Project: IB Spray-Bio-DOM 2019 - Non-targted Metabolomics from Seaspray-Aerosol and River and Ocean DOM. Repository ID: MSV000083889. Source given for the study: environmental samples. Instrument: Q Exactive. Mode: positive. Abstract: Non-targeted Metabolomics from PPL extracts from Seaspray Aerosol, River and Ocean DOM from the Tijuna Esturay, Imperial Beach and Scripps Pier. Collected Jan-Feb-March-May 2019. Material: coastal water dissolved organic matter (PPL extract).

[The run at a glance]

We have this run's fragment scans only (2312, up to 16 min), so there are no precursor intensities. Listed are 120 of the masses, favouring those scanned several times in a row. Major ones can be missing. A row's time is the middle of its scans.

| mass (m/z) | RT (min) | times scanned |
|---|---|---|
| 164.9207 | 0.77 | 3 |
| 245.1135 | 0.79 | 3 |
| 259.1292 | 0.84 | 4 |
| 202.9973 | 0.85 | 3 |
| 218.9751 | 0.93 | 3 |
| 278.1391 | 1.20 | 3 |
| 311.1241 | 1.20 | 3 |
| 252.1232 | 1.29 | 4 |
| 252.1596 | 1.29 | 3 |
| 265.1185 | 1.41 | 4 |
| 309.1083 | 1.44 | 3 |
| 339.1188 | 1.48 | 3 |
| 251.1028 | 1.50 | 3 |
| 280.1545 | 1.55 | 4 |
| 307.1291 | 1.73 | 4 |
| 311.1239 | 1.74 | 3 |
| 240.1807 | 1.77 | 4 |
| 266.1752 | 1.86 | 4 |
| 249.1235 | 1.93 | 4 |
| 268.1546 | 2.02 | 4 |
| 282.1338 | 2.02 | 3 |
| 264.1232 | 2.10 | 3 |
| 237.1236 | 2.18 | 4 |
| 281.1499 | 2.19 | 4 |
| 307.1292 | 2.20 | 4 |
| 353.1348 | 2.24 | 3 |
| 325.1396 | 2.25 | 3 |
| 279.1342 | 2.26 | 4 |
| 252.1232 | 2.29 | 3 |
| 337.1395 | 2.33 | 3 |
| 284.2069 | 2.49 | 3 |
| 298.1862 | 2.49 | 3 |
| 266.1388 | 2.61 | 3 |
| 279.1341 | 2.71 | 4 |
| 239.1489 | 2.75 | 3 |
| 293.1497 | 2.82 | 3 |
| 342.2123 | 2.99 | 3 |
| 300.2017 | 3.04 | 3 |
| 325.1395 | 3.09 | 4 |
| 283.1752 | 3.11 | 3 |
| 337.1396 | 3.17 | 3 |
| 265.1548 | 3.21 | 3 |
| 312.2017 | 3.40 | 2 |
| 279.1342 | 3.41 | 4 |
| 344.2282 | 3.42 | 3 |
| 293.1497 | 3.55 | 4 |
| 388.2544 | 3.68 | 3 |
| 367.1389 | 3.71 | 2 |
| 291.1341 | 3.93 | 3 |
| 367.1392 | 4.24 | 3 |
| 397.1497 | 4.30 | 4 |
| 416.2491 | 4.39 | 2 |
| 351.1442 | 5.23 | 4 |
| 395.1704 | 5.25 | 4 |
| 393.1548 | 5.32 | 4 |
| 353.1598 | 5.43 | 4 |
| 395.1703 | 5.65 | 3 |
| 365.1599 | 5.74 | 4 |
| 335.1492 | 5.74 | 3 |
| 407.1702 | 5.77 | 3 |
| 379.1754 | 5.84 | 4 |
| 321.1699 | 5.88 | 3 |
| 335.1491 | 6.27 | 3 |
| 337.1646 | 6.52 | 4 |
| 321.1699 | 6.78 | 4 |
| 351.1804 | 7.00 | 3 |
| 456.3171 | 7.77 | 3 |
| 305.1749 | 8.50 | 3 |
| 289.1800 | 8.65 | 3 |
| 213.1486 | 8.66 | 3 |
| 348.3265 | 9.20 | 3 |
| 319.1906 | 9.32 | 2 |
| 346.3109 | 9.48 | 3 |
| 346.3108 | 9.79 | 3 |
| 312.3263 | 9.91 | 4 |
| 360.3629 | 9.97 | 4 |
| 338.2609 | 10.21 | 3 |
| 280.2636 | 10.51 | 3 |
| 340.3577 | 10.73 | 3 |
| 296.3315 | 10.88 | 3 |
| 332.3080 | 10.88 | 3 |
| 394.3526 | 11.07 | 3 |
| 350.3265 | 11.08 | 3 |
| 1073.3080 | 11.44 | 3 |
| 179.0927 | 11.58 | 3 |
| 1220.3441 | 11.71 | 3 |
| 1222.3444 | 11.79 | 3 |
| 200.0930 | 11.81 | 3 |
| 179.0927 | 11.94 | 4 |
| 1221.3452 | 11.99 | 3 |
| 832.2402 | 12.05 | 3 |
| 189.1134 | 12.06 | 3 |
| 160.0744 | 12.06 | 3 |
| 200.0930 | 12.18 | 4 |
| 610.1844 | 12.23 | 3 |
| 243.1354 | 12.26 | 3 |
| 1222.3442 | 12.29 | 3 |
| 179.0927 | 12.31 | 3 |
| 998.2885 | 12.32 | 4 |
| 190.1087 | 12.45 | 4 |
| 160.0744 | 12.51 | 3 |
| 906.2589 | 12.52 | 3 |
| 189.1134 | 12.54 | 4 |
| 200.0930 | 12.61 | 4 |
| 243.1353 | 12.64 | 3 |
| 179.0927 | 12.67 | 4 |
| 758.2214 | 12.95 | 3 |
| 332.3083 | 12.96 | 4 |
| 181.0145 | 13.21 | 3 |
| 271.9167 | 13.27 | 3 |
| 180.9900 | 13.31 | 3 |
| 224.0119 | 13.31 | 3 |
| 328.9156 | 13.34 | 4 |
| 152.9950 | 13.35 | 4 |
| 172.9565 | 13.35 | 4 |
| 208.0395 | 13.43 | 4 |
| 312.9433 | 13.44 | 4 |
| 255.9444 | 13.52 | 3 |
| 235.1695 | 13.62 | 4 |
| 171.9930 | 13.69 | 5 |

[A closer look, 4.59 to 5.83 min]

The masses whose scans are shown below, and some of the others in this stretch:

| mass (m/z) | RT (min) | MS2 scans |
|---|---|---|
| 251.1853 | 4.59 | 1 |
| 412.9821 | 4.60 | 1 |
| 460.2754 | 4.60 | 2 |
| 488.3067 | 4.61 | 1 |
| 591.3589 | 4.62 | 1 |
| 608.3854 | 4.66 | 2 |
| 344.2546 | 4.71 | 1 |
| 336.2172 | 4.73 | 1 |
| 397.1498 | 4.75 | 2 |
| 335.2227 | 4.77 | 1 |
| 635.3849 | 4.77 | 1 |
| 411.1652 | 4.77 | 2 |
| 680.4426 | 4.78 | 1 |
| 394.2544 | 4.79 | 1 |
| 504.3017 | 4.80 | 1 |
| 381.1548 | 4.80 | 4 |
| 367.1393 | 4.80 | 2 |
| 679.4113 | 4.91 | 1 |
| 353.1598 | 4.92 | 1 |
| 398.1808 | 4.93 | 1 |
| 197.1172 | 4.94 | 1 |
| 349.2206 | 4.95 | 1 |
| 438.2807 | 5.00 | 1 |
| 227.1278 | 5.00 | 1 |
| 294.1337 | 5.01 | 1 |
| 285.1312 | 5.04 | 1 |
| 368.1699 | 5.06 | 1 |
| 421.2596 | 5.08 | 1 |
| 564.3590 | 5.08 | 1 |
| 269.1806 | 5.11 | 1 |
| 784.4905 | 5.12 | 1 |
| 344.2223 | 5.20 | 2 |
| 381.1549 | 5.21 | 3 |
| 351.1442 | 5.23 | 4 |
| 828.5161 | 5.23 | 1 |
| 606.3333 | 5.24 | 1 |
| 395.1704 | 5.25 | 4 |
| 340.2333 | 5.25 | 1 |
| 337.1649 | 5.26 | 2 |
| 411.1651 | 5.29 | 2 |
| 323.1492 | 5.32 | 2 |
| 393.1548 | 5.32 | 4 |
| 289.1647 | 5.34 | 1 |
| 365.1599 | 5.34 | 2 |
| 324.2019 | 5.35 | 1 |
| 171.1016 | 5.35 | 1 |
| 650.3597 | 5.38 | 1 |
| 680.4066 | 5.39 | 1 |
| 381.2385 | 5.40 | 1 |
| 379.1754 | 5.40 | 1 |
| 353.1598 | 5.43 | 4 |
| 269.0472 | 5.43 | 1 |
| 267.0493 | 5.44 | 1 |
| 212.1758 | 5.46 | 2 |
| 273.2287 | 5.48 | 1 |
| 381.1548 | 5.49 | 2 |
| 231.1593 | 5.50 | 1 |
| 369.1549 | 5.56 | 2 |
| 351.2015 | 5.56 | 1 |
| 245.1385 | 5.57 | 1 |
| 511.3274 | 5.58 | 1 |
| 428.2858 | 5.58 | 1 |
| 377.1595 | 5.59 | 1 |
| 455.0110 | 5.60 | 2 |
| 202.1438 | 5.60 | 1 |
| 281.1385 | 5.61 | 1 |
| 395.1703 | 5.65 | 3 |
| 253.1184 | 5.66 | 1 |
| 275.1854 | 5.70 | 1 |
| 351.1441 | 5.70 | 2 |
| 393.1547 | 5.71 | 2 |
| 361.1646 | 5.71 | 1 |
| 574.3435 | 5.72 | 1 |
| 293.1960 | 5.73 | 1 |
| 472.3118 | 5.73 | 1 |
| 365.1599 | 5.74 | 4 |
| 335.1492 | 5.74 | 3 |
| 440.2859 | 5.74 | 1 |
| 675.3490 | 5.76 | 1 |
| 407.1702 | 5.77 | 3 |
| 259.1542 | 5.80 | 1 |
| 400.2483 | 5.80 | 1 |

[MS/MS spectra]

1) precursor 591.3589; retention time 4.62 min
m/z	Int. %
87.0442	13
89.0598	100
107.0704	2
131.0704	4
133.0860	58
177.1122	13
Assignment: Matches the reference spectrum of HO-PEG13-OH. Formula C26H54O14, ion [M+H]+, structure OCCOCCOCCOCCOCCOCCOCCOCCOCCOCCOCCOCCOCCO.
Fragment ions:
  87.0442: C4H7O2+
  89.0598: C4H9O2+ (*CCOCCO)
  131.0704: C6H11O3+
  133.0860: C6H13O3+ (*CCOCCOCCO)
  177.1122: C8H17O4+ (*CCOCCOCCOCCO)

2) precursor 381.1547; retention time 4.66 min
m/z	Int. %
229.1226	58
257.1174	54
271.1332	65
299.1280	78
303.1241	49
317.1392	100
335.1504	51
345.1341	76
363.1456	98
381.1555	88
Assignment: C19H25O8+; most likely C19H24O8 as [M+H]+. No structure assigned. Estimated probability 0.95.
Fragment ions:
  229.1226: C15H17O2+
  257.1174: C16H17O3+
  271.1332: C17H19O3+
  299.1280: C18H19O4+
  317.1392: C18H21O5+
  345.1341: C19H21O6+
  381.1555: C19H25O8+ (precursor)

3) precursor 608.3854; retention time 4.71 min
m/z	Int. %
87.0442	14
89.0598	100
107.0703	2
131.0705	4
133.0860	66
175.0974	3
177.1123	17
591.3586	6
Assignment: Comes out with scan 1, and together they fit one molecule, C26H54O14, as [M+H]+ there and [M+NH4]+ here. [M+NH4]+ of C26H54O14. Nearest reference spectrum HO-PEG13-OH, OCCOCCOCCOCCOCCOCCOCCOCCOCCOCCOCCOCCOCCO; the fit is partial, so an isomer is as likely.
Fragment ions:
  87.0442: C4H7O2+
  89.0598: C4H9O2+
  133.0860: C6H13O3+
  177.1123: C8H17O4+

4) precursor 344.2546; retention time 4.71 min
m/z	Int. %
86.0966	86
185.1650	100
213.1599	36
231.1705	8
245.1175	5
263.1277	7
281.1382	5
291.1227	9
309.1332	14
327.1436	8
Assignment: Tentatively Val-Leu-Ile, CCC(C)C(NC(=O)C(CC(C)C)NC(=O)C(N)C(C)C)C(=O)O or a related isomer (C17H33N3O4, [M+H]+). Estimated probability 0.50. Likely class: Polypeptides.
Fragment ions:
  86.0966: C5H12N+
  185.1650: C10H21N2O+
  213.1599: C11H21N2O2+
  231.1705: C11H23N2O3+

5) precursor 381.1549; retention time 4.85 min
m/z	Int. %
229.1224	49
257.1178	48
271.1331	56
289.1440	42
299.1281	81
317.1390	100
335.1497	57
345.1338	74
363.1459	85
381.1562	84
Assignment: C19H25O8+; most likely C19H24O8 as [M+H]+. No structure assigned. Estimated probability 0.94.
Fragment ions:
  229.1224: C15H17O2+
  257.1178: C16H17O3+
  271.1331: C17H19O3+
  289.1440: C17H21O4+
  299.1281: C18H19O4+
  317.1390: C18H21O5+
  335.1497: C18H23O6+
  345.1338: C19H21O6+
  381.1562: C19H25O8+ (precursor)

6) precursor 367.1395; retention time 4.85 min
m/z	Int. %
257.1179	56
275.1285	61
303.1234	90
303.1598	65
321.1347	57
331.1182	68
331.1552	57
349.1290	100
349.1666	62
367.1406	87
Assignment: C18H23O8+; most likely C18H22O8 as [M+H]+. No structure assigned. Estimated probability 0.93.
Fragment ions:
  257.1179: C16H17O3+
  275.1285: C16H19O4+
  303.1234: C17H19O5+
  331.1182: C18H19O6+
  349.1290: C18H21O7+
  367.1406: C18H23O8+ (precursor)

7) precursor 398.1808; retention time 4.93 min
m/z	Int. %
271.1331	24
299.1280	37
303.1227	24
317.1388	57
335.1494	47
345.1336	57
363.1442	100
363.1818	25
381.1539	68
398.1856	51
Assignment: Candidate ion formulas, none certain: C19H28NO8+ 0.89. If right, neutral C19H24O8, [M+NH4]+. Under C19H28NO8+: assigned ions: 381.1539 C19H25O8+, 363.1442 C19H23O7+, 345.1336 C19H21O6+, 335.1494 C18H23O6+, 317.1388 C18H21O5+, 303.1227 C17H19O5+, 299.1280 C18H19O4+, 271.1331 C17H19O3+. Losses from the precursor: NH3 to 381.1539, H2O + NH3 to 363.1442.

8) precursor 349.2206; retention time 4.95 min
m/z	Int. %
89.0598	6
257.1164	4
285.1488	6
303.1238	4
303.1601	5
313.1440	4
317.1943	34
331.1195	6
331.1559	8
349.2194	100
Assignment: Best ion formula, uncertain: C20H30NO4+. The selected precursor is its M+1 isotope peak.

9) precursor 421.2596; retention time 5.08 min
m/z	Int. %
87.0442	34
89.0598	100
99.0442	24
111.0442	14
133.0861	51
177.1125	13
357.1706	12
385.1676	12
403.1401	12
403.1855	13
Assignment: Candidate ion formulas, none certain: C24H37O6+ 0.14. By mass alone: 133.0861 C6H13O3+, 111.0442 C6H7O2+, 99.0442 C5H7O2+, 89.0598 C4H9O2+, 87.0442 C4H7O2+. Commonly read as 133.0861 (polyethylene glycol unit), 89.0598 (polyethylene glycol unit), though other structures fit.

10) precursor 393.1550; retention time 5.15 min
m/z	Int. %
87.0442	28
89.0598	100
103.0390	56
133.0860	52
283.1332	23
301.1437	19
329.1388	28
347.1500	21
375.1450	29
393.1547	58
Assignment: The ion is C20H25O8+. Estimated probability 0.98.
Fragment ions:
  87.0442: C4H7O2+
  89.0598: C4H9O2+
  103.0390: C4H7O3+
  133.0860: C6H13O3+
  283.1332: C18H19O3+
  301.1437: C18H21O4+
  329.1388: C19H21O5+
  347.1500: C19H23O6+
  375.1450: C20H23O7+
  393.1547: C20H25O8+ (precursor)

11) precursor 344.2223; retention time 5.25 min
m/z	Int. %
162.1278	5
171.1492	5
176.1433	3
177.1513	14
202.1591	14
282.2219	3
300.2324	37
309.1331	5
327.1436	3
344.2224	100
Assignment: The ion is C21H30NO3+. Estimated probability 1.00.
Fragment ions:
  162.1278: C11H16N+
  176.1433: C12H18N+
  177.1513: C12H19N+•
  202.1591: C14H20N+
  282.2219: C20H28N+
  300.2324: C20H30NO+
  344.2224: C21H30NO3+ (precursor)

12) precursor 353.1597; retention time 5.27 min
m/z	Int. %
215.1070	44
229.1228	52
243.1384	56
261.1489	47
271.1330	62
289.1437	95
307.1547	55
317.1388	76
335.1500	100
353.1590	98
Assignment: C18H25O7+; most likely C18H24O7 as [M+H]+. No structure assigned. Estimated probability 0.89.
Fragment ions:
  215.1070: C14H15O2+
  229.1228: C15H17O2+
  243.1384: C16H19O2+
  261.1489: C16H21O3+
  271.1330: C17H19O3+
  289.1437: C17H21O4+
  307.1547: C17H23O5+
  317.1388: C18H21O5+
  335.1500: C18H23O6+
  353.1590: C18H25O7+ (precursor)

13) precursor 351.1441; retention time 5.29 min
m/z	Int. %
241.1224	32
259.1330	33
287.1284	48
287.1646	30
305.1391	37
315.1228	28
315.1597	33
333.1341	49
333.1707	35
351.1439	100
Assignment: C18H23O7+; most likely C18H22O7 as [M+H]+. No structure assigned. Estimated probability 0.88.
Fragment ions:
  241.1224: C16H17O2+
  259.1330: C16H19O3+
  287.1284: C17H19O4+
  305.1391: C17H21O5+
  315.1228: C18H19O5+
  333.1341: C18H21O6+
  351.1439: C18H23O7+ (precursor)

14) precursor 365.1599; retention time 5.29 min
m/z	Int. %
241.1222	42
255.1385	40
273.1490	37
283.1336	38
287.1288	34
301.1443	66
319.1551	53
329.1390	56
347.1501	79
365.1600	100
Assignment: C19H25O7+; most likely C19H24O7 as [M+H]+. No structure assigned. Estimated probability 0.89.
Fragment ions:
  241.1222: C16H17O2+
  255.1385: C17H19O2+
  273.1490: C17H21O3+
  283.1336: C18H19O3+
  287.1288: C17H19O4+
  301.1443: C18H21O4+
  319.1551: C18H23O5+
  329.1390: C19H21O5+
  347.1501: C19H23O6+
  365.1600: C19H25O7+ (precursor)

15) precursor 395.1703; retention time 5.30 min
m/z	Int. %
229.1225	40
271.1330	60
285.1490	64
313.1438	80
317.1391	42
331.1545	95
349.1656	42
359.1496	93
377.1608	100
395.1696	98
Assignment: C20H27O8+; most likely C20H26O8 as [M+H]+. No structure assigned. Estimated probability 0.96. Likely class: Prenol lipids.
Fragment ions:
  229.1225: C15H17O2+
  271.1330: C17H19O3+
  285.1490: C18H21O3+
  313.1438: C19H21O4+
  317.1391: C18H21O5+
  331.1545: C19H23O5+
  349.1656: C19H25O6+
  359.1496: C20H23O6+
  377.1608: C20H25O7+
  395.1696: C20H27O8+ (precursor)

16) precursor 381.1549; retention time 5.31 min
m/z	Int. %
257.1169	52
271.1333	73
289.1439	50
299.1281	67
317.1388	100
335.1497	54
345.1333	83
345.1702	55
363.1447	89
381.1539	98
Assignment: C19H25O8+; most likely C19H24O8 as [M+H]+. No structure assigned. Estimated probability 0.96.
Fragment ions:
  257.1169: C16H17O3+
  271.1333: C17H19O3+
  289.1439: C17H21O4+
  299.1281: C18H19O4+
  317.1388: C18H21O5+
  335.1497: C18H23O6+
  345.1333: C19H21O6+
  363.1447: C19H23O7+
  381.1539: C19H25O8+ (precursor)

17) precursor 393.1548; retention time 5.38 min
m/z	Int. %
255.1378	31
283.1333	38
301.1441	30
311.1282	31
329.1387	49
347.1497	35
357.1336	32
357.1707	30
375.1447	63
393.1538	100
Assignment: The ion is C20H25O8+. Estimated probability 1.00.
Fragment ions:
  255.1378: C17H19O2+
  283.1333: C18H19O3+
  301.1441: C18H21O4+
  311.1282: C19H19O4+
  329.1387: C19H21O5+
  347.1497: C19H23O6+
  357.1336: C20H21O6+
  375.1447: C20H23O7+
  393.1538: C20H25O8+ (precursor)

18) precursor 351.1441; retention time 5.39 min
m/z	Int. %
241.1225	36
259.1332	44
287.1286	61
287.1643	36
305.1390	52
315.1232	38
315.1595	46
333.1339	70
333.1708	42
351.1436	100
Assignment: C18H23O7+; most likely C18H22O7 as [M+H]+. No structure assigned. Estimated probability 0.88.
Fragment ions:
  241.1225: C16H17O2+
  259.1332: C16H19O3+
  287.1286: C17H19O4+
  305.1390: C17H21O5+
  315.1232: C18H19O5+
  333.1339: C18H21O6+
  351.1436: C18H23O7+ (precursor)

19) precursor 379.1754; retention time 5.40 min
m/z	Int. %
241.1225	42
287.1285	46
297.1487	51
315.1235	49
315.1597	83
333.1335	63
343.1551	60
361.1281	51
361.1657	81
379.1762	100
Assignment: C20H27O7+; most likely C20H26O7 as [M+H]+. No structure assigned. Estimated probability 0.93.
Fragment ions:
  241.1225: C16H17O2+
  287.1285: C17H19O4+
  297.1487: C19H21O3+
  315.1235: C18H19O5+
  315.1597: C19H23O4+
  333.1335: C18H21O6+
  343.1551: C20H23O5+
  361.1657: C20H25O6+
  379.1762: C20H27O7+ (precursor)

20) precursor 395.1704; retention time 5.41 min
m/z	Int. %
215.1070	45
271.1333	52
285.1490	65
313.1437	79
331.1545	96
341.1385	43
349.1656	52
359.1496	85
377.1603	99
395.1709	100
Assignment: C20H27O8+; most likely C20H26O8 as [M+H]+. No structure assigned. Estimated probability 0.93.
Fragment ions:
  215.1070: C14H15O2+
  271.1333: C17H19O3+
  285.1490: C18H21O3+
  313.1437: C19H21O4+
  331.1545: C19H23O5+
  341.1385: C20H21O5+
  349.1656: C19H25O6+
  359.1496: C20H23O6+
  377.1603: C20H25O7+
  395.1709: C20H27O8+ (precursor)

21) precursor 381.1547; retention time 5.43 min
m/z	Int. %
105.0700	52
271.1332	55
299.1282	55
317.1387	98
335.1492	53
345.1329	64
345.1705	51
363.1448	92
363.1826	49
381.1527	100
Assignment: C19H25O8+; most likely C19H24O8 as [M+H]+. No structure assigned. Estimated probability 0.95.
Fragment ions:
  105.0700: C8H9+
  271.1332: C17H19O3+
  299.1282: C18H19O4+
  317.1387: C18H21O5+
  335.1492: C18H23O6+
  345.1329: C19H21O6+
  363.1448: C19H23O7+
  381.1527: C19H25O8+ (precursor)

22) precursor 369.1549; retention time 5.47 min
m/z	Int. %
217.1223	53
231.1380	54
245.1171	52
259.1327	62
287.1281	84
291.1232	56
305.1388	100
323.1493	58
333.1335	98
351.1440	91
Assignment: C18H25O8+; most likely C18H24O8 as [M+H]+. No structure assigned. Estimated probability 0.96.
Fragment ions:
  217.1223: C14H17O2+
  231.1380: C15H19O2+
  245.1171: C15H17O3+
  259.1327: C16H19O3+
  287.1281: C17H19O4+
  291.1232: C16H19O5+
  305.1388: C17H21O5+
  323.1493: C17H23O6+
  333.1335: C18H21O6+
  351.1440: C18H23O7+

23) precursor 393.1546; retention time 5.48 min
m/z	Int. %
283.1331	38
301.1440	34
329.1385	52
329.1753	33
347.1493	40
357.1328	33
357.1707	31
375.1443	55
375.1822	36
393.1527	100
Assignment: The ion is C20H25O8+. Estimated probability 1.00.
Fragment ions:
  283.1331: C18H19O3+
  301.1440: C18H21O4+
  329.1385: C19H21O5+
  347.1493: C19H23O6+
  357.1328: C20H21O6+
  375.1443: C20H23O7+
  393.1527: C20H25O8+ (precursor)

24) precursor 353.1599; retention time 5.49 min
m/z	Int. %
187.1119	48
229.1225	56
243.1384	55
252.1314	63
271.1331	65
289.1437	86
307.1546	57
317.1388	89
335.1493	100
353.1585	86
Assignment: C18H25O7+; most likely C18H24O7 as [M+H]+. No structure assigned. Estimated probability 0.88.
Fragment ions:
  187.1119: C13H15O+
  229.1225: C15H17O2+
  243.1384: C16H19O2+
  271.1331: C17H19O3+
  289.1437: C17H21O4+
  307.1546: C17H23O5+
  317.1388: C18H21O5+
  335.1493: C18H23O6+
  353.1585: C18H25O7+ (precursor)

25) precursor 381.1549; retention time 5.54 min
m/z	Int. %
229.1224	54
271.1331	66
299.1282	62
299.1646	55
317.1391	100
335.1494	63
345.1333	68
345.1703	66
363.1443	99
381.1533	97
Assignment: C19H25O8+; most likely C19H24O8 as [M+H]+. No structure assigned. Estimated probability 0.94.
Fragment ions:
  229.1224: C15H17O2+
  271.1331: C17H19O3+
  299.1282: C18H19O4+
  317.1391: C18H21O5+
  335.1494: C18H23O6+
  345.1333: C19H21O6+
  363.1443: C19H23O7+
  381.1533: C19H25O8+ (precursor)

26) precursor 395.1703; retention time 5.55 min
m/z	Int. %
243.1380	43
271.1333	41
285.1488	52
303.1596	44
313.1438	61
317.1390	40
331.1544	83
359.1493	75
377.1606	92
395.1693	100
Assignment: C20H27O8+; most likely C20H26O8 as [M+H]+. No structure assigned. Estimated probability 0.94. Likely class: Prenol lipids.
Fragment ions:
  243.1380: C16H19O2+
  271.1333: C17H19O3+
  285.1488: C18H21O3+
  303.1596: C18H23O4+
  313.1438: C19H21O4+
  317.1390: C18H21O5+
  331.1544: C19H23O5+
  359.1493: C20H23O6+
  377.1606: C20H25O7+
  395.1693: C20H27O8+ (precursor)

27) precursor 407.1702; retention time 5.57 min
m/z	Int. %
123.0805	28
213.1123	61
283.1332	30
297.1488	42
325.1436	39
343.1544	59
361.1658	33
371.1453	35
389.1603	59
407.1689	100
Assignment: C21H27O8+; most likely C21H26O8 as [M+H]+. No structure assigned. Estimated probability 0.84.
Fragment ions:
  123.0805: C8H11O+
  213.1123: C11H17O4+
  283.1332: C18H19O3+
  297.1488: C19H21O3+
  325.1436: C20H21O4+
  343.1544: C20H23O5+
  361.1658: C20H25O6+
  389.1603: C21H25O7+
  407.1689: C21H27O8+ (precursor)

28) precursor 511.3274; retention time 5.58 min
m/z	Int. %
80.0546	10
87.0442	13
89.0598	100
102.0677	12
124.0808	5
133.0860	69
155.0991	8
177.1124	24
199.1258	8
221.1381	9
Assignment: Candidate ion formulas, none certain: C28H47O8+ 0.44. By mass alone: 133.0860 C6H13O3+, 89.0598 C4H9O2+, 87.0442 C4H7O2+. Commonly read as 133.0860 (polyethylene glycol unit), 89.0598 (polyethylene glycol unit), though other structures fit.

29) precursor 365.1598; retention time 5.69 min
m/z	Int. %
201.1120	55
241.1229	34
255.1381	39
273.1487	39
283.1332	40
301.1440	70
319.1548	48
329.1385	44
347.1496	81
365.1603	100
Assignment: C19H25O7+; most likely C19H24O7 as [M+H]+. No structure assigned. Estimated probability 0.86.
Fragment ions:
  201.1120: C10H17O4+
  241.1229: C16H17O2+
  255.1381: C17H19O2+
  273.1487: C17H21O3+
  283.1332: C18H19O3+
  301.1440: C18H21O4+
  319.1548: C18H23O5+
  329.1385: C19H21O5+
  347.1496: C19H23O6+
  365.1603: C19H25O7+ (precursor)

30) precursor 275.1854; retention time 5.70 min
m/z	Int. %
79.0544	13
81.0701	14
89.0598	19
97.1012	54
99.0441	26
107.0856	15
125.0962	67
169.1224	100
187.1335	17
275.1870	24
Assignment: The ion is C14H27O5+. Estimated probability 1.00. Likely class: Fatty Acyls.
Fragment ions:
  79.0544: C6H7+
  81.0701: C6H9+
  89.0598: C4H9O2+
  97.1012: C7H13+
  99.0441: C5H7O2+
  107.0856: C8H11+
  125.0962: C8H13O+
  169.1224: C10H17O2+
  187.1335: C10H19O3+
  275.1870: C14H27O5+ (precursor)

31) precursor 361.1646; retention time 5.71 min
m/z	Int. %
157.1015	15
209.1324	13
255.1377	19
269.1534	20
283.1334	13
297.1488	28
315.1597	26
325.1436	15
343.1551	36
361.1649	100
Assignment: The ion is C20H25O6+. Estimated probability 1.00.
Fragment ions:
  157.1015: C12H13+
  209.1324: C16H17+
  255.1377: C17H19O2+
  269.1534: C18H21O2+
  283.1334: C18H19O3+
  297.1488: C19H21O3+
  315.1597: C19H23O4+
  325.1436: C20H21O4+
  343.1551: C20H23O5+
  361.1649: C20H25O6+ (precursor)

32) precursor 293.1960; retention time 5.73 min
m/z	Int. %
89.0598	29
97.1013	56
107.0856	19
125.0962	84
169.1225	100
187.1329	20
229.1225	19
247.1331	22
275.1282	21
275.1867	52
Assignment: C14H29O6+; most likely C14H28O6 as [M+H]+. No structure assigned. Estimated probability 0.98.
Fragment ions:
  89.0598: C4H9O2+
  97.1013: C7H13+
  107.0856: C8H11+
  125.0962: C8H13O+
  187.1329: C10H19O3+

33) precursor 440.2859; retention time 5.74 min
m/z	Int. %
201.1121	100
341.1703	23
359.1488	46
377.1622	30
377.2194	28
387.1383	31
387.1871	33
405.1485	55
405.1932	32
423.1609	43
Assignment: Best ion formula, uncertain: C20H42NO9+. This scan alone may not settle the call. Some main peaks are unassigned, so the spectrum may be mixed.

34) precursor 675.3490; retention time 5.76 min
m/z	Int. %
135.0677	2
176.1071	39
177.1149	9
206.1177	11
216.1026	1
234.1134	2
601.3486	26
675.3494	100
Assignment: Candidate ion formulas, none certain: C35H51N2O11+ 0.34. Losses from the precursor: C2H2O3 to 601.3486.

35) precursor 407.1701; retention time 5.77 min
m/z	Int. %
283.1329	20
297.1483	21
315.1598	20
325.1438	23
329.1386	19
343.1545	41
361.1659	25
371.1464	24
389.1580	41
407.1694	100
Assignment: C21H27O8+; most likely C21H26O8 as [M+H]+. No structure assigned. Estimated probability 0.85. Likely class: Prenol lipids.
Fragment ions:
  283.1329: C18H19O3+
  297.1483: C19H21O3+
  315.1598: C19H23O4+
  325.1438: C20H21O4+
  329.1386: C19H21O5+
  343.1545: C20H23O5+
  407.1694: C21H27O8+ (precursor)

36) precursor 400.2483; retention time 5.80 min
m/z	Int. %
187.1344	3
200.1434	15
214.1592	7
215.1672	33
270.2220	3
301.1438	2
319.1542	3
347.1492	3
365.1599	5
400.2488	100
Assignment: Best ion formula, uncertain: C24H34NO4+. Estimated probability 0.90.
Fragment ions:
  200.1434: C14H18N+
  214.1592: C15H20N+
  215.1672: C15H21N+•
  270.2220: C19H28N+
  301.1438: C18H21O4+
  400.2488: C24H34NO4+ (precursor)

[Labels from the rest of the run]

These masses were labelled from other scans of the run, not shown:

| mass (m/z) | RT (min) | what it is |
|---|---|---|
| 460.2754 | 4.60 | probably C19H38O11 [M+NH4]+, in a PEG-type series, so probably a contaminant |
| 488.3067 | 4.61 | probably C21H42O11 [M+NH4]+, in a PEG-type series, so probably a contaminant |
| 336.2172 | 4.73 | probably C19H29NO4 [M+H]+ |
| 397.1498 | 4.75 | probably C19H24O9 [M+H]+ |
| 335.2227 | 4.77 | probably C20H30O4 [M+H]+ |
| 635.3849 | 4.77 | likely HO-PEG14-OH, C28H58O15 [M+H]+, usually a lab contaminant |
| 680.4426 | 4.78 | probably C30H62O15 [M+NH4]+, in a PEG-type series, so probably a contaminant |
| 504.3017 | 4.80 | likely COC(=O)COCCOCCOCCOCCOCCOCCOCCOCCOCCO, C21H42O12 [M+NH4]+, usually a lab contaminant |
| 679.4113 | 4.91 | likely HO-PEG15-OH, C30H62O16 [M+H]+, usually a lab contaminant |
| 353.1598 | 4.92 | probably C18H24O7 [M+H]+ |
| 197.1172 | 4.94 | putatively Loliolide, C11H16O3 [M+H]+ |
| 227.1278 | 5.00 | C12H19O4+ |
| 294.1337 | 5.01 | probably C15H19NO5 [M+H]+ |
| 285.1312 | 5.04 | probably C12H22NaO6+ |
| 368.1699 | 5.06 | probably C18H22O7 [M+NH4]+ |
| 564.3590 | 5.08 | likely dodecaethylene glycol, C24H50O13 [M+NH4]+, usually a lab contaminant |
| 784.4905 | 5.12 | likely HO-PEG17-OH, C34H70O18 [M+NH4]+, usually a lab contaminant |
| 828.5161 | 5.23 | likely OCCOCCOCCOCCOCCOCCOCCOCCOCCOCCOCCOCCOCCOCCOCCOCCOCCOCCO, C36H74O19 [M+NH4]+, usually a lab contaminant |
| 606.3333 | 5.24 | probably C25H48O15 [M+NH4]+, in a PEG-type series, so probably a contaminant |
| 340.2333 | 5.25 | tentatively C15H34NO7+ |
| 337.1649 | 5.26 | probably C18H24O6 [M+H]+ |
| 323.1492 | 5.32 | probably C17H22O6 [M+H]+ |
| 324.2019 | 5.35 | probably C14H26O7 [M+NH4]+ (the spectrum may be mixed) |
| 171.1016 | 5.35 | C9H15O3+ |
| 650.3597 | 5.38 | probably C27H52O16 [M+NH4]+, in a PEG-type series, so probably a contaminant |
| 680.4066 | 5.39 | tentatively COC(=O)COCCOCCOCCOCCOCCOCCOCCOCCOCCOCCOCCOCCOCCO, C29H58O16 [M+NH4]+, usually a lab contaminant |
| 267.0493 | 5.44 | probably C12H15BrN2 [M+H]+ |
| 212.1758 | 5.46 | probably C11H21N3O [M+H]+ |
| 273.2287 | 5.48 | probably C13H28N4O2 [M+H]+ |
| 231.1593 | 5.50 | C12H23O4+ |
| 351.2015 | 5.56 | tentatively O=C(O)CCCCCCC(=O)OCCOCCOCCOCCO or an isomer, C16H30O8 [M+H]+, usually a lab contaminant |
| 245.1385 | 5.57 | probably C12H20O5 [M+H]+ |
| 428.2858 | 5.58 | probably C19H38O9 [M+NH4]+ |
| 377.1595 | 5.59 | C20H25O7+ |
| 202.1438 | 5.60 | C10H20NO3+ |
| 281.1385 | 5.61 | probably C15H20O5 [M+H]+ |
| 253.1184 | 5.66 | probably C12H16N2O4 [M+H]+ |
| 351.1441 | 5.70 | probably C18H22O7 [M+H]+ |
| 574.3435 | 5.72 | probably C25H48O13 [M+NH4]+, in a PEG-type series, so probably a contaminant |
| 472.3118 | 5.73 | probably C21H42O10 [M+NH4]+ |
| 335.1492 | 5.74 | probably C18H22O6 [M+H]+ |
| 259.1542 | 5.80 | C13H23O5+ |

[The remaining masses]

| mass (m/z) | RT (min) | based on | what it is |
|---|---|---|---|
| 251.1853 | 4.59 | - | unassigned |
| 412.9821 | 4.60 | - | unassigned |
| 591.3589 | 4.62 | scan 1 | putatively HO-PEG13-OH, C26H54O14 [M+H]+, usually a lab contaminant |
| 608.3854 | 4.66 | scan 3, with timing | probably [M+NH4]+ of the molecule that gives 591.3589 (putatively HO-PEG13-OH), usually a lab contaminant |
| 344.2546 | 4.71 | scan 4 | tentatively Val-Leu-Ile or an isomer, C17H33N3O4 [M+H]+ |
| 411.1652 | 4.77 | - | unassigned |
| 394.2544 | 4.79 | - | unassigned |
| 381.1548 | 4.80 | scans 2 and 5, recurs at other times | probably C19H24O8 [M+H]+ (perhaps background, or a peak's tail) |
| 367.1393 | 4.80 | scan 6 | probably C18H22O8 [M+H]+ |
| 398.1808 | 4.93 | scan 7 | unassigned |
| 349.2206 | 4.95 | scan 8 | perhaps an isotope peak of C20H30NO4+ |
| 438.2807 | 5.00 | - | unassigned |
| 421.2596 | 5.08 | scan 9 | unassigned |
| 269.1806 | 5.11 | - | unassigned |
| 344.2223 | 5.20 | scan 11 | C21H30NO3+ |
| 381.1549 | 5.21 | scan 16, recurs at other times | probably C19H24O8 [M+H]+ (perhaps background, or a peak's tail) |
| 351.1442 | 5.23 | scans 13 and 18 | probably C18H22O7 [M+H]+ |
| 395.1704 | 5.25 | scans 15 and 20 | probably C20H26O8 [M+H]+ |
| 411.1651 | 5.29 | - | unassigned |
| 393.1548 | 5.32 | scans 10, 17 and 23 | C20H25O8+ |
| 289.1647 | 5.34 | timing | probably [M+H-H2O]+ of the molecule that gives 324.2019 (C14H26O7) |
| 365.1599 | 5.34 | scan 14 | probably C19H24O7 [M+H]+ |
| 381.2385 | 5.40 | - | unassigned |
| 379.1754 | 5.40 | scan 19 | probably C20H26O7 [M+H]+ |
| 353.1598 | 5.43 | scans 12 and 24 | probably C18H24O7 [M+H]+ |
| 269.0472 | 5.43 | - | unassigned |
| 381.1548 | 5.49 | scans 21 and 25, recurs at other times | probably C19H24O8 [M+H]+ (perhaps background, or a peak's tail) |
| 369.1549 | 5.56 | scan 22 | probably C18H24O8 [M+H]+ |
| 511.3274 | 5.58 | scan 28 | unassigned |
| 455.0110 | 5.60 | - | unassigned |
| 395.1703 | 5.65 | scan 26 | probably C20H26O8 [M+H]+ |
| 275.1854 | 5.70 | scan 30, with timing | probably [M+H-H2O]+ of the molecule that gives 293.1960 (C14H28O6) |
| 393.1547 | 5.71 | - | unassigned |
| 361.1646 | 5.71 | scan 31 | C20H25O6+ |
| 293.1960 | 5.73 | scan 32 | probably C14H28O6 [M+H]+ |
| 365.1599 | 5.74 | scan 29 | probably C19H24O7 [M+H]+ |
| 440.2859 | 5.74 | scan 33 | tentatively C20H42NO9+ (the spectrum may be mixed) |
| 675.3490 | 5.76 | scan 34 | unassigned |
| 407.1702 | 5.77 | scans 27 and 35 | probably C21H26O8 [M+H]+ |
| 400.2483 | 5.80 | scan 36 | tentatively C24H34NO4+ |

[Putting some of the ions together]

- At 4.62 min, 2 masses probably come from one molecule, putatively HO-PEG13-OH (C26H54O14), usually a lab contaminant: 591.3589 [M+H]+ and 608.3854 [M+NH4]+.
- At 5.35 min, 2 masses probably come from one molecule, C14H26O7: 324.2019 [M+NH4]+ and 289.1647 [M+H-H2O]+.
- At 5.73 min, 2 masses probably come from one molecule, C14H28O6: 293.1960 [M+H]+ and 275.1854 [M+H-H2O]+.